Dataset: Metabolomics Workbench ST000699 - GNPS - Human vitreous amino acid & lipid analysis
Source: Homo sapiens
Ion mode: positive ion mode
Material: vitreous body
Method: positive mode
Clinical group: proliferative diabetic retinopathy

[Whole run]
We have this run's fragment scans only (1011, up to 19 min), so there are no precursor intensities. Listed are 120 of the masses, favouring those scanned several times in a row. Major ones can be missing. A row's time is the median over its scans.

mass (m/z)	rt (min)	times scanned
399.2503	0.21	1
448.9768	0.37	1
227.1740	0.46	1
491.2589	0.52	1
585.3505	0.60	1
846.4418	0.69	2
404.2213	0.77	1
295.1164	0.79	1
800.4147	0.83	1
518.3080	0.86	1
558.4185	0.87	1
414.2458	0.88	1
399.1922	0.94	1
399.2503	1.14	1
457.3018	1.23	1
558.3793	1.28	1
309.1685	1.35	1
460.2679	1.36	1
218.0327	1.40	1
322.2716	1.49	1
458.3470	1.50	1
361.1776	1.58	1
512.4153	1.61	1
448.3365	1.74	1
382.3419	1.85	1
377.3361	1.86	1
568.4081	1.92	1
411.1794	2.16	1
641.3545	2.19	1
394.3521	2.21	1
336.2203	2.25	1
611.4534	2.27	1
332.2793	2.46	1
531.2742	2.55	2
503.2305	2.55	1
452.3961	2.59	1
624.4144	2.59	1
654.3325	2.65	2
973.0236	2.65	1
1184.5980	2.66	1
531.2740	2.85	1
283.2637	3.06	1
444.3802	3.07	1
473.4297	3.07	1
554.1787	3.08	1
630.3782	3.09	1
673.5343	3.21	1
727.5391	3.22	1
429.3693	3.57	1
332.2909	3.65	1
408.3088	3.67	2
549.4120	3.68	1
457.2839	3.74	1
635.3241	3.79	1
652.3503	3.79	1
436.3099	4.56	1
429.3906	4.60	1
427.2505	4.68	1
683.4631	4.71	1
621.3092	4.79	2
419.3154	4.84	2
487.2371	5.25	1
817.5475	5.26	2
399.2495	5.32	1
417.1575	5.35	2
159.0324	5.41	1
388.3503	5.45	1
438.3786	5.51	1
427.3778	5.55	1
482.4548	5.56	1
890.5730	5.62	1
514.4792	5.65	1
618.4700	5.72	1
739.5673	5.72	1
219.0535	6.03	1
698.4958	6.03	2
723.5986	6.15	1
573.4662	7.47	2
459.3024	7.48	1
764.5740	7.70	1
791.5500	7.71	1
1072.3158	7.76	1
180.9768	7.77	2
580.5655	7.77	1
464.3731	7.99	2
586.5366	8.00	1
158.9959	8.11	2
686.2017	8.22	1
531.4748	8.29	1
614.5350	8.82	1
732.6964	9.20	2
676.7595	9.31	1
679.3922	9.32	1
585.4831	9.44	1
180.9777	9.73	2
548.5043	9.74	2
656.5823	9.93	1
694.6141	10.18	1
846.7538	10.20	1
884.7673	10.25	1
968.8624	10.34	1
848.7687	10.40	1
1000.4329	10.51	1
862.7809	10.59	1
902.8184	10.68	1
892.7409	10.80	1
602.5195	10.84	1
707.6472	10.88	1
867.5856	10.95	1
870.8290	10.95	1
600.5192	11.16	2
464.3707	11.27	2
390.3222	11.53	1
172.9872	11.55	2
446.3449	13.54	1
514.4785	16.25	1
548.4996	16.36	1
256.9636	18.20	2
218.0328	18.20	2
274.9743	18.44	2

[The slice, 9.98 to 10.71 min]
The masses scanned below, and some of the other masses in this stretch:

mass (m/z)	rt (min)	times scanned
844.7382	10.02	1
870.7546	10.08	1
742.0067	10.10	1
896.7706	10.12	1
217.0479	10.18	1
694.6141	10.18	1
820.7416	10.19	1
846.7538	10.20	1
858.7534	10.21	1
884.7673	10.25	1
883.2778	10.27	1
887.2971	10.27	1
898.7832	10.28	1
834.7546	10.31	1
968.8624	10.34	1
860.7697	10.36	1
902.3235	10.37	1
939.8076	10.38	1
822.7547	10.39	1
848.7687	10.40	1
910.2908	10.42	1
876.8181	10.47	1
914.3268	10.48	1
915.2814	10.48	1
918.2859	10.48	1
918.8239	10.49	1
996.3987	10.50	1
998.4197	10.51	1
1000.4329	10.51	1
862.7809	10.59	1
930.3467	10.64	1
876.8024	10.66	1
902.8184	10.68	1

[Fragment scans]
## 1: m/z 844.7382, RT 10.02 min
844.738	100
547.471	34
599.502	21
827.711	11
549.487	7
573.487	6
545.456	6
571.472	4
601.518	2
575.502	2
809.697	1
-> Level 3: TG 50:4 | C53H94O6 | [M+NH4]+.
Assigned peaks: 545.456 = C35H61O4+ | 547.471 = C35H63O4+ | 549.487 = C35H65O4+ | 571.472 = C37H63O4+ | 573.487 = C37H65O4+ | 601.518 = C39H69O4+ | 827.711 = C53H95O6+ loss of NH3 | 844.738 = C53H98NO6+ precursor

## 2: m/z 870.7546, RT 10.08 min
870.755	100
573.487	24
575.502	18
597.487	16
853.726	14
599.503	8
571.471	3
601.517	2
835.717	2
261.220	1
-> [M+NH4]+ of TG 52:5, C55H96O6 (rule-based lipid annotation).
Assigned peaks: 571.471 = C37H63O4+ | 573.487 = C37H65O4+ | 575.502 = C37H67O4+ | 597.487 = C39H65O4+ | 599.503 = C39H67O4+ | 835.717 = C55H95O5+ loss of H2O + NH3 | 853.726 = C55H97O6+ loss of NH3 | 870.755 = C55H100NO6+ precursor

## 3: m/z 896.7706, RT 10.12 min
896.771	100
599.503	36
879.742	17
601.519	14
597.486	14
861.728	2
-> Level 3: TG 54:6 | C57H98O6 | [M+NH4]+. Only the total of carbons and double bonds is known.
Assigned peaks: 597.486 = C39H65O4+ | 599.503 = C39H67O4+ | 601.519 = C39H69O4+ | 879.742 = C57H99O6+ loss of NH3 | 896.771 = C57H102NO6+ precursor

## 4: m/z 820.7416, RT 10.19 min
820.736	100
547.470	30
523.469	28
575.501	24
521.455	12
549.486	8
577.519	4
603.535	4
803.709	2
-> Level 3: TG 48:2 | C51H94O6 | [M+NH4]+.
Assigned peaks: 577.519 = C37H69O4+ | 603.535 = C39H71O4+ | 820.736 = C51H98NO6+ precursor

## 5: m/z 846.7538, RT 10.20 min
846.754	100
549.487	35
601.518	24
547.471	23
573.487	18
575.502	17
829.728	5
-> Level 3: TG 50:3 | C53H96O6 | [M+NH4]+. Only the total of carbons and double bonds is known.
Assigned peaks: 547.471 = C35H63O4+ | 549.487 = C35H65O4+ | 573.487 = C37H65O4+ | 575.502 = C37H67O4+ | 601.518 = C39H69O4+ | 829.728 = C53H97O6+ loss of NH3 | 846.754 = C53H100NO6+ precursor

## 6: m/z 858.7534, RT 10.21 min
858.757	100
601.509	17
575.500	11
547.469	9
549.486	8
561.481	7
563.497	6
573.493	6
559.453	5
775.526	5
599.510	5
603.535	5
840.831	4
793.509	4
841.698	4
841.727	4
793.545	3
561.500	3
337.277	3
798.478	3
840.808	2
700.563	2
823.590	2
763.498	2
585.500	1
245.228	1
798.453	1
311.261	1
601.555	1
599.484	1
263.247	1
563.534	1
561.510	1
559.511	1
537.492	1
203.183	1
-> Composition C54H100NO6+; not identified further.

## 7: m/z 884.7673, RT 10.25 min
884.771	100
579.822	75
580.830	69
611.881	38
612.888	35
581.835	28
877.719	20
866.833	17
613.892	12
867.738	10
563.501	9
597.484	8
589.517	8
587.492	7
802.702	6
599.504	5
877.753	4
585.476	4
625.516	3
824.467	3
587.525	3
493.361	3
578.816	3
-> Ion formula probably C56H102NO6+.

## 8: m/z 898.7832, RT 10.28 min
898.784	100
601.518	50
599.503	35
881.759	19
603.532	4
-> triacylglycerol; TG 54:5; C57H100O6; [M+NH4]+.
Assigned peaks: 599.503 = C39H67O4+ | 601.518 = C39H69O4+ | 881.759 = C57H101O6+ loss of NH3 | 898.784 = C57H104NO6+ precursor

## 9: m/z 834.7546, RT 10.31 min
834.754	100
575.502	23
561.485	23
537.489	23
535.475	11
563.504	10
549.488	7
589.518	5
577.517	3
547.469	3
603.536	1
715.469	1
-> [M+NH4]+ of TG 49:2, C52H96O6 (rule-based lipid annotation). Sum composition; the individual chains are not resolved.
Assigned peaks: 535.475 = C34H63O4+ | 537.489 = C34H65O4+ | 549.488 = C35H65O4+ | 563.504 = C36H67O4+ | 575.502 = C37H67O4+ | 589.518 = C38H69O4+ | 603.536 = C39H71O4+ | 834.754 = C52H100NO6+ precursor

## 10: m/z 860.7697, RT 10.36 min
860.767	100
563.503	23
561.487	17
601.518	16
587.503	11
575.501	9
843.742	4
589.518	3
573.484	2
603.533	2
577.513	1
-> triacylglycerol; TG 51:3; C54H98O6; [M+NH4]+. Sum composition; the individual chains are not resolved.
Assigned peaks: 561.487 = C36H65O4+ | 563.503 = C36H67O4+ | 587.503 = C38H67O4+ | 589.518 = C38H69O4+ | 601.518 = C39H69O4+ | 843.742 = C54H99O6+ loss of NH3 | 860.767 = C54H102NO6+ precursor

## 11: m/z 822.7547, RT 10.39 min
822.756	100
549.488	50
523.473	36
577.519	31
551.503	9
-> Lipid: TG 48:1 (C51H96O6, [M+NH4]+).
Assigned peaks: 523.473 = C33H63O4+ | 549.488 = C35H65O4+ | 551.503 = C35H67O4+ | 577.519 = C37H69O4+ | 822.756 = C51H100NO6+ precursor

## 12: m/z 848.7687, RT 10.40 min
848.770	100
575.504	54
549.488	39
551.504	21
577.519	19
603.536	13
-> [M+NH4]+ of TG 50:2, C53H98O6 (rule-based lipid annotation).
Assigned peaks: 549.488 = C35H65O4+ | 551.504 = C35H67O4+ | 575.504 = C37H67O4+ | 577.519 = C37H69O4+ | 603.536 = C39H71O4+ | 848.770 = C53H102NO6+ precursor

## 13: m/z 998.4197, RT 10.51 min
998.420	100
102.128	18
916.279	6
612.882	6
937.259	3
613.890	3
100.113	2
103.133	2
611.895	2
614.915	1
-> Low-mass fragments fit 102.128 C6H16N+, 100.113 C6H14N+.

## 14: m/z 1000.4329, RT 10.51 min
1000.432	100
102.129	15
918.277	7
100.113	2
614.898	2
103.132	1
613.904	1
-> Low-mass fragments fit 102.129 C6H16N+, 100.113 C6H14N+.

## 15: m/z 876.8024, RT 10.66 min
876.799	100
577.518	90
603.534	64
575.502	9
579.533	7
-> triacylglycerol; TG 52:2; C55H102O6; [M+NH4]+. Only the total of carbons and double bonds is known.
Assigned peaks: 575.502 = C37H67O4+ | 577.518 = C37H69O4+ | 579.533 = C37H71O4+ | 603.534 = C39H71O4+ | 876.799 = C55H106NO6+ precursor

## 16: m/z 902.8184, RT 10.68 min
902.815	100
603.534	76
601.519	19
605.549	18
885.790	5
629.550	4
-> [M+NH4]+ of TG 54:3, C57H104O6 (rule-based lipid annotation).
Assigned peaks: 601.519 = C39H69O4+ | 603.534 = C39H71O4+ | 605.549 = C39H73O4+ | 629.550 = C41H73O4+ | 885.790 = C57H105O6+ loss of NH3 | 902.815 = C57H108NO6+ precursor

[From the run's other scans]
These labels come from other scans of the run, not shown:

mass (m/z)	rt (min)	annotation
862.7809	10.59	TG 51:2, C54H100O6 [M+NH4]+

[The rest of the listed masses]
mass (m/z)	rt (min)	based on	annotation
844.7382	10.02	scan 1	TG 50:4, C53H94O6 [M+NH4]+
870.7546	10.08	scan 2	TG 52:5, C55H96O6 [M+NH4]+
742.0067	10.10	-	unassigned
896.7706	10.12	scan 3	TG 54:6, C57H98O6 [M+NH4]+
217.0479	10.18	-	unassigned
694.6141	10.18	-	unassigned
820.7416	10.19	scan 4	TG 48:2, C51H94O6 [M+NH4]+
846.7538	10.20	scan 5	TG 50:3, C53H96O6 [M+NH4]+
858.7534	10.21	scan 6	probably C54H100NO6+
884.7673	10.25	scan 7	tentatively C56H102NO6+
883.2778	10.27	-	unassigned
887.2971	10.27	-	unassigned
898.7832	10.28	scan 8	TG 54:5, C57H100O6 [M+NH4]+
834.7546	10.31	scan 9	TG 49:2, C52H96O6 [M+NH4]+
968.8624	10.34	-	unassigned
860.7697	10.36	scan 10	TG 51:3, C54H98O6 [M+NH4]+
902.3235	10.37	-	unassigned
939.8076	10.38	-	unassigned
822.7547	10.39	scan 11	TG 48:1, C51H96O6 [M+NH4]+
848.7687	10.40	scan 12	TG 50:2, C53H98O6 [M+NH4]+
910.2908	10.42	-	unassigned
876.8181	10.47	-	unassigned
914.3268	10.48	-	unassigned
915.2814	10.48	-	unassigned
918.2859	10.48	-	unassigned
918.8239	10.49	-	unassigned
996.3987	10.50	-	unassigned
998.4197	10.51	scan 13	unassigned
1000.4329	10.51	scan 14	unassigned
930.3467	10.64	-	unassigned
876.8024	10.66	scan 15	TG 52:2, C55H102O6 [M+NH4]+
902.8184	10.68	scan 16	TG 54:3, C57H104O6 [M+NH4]+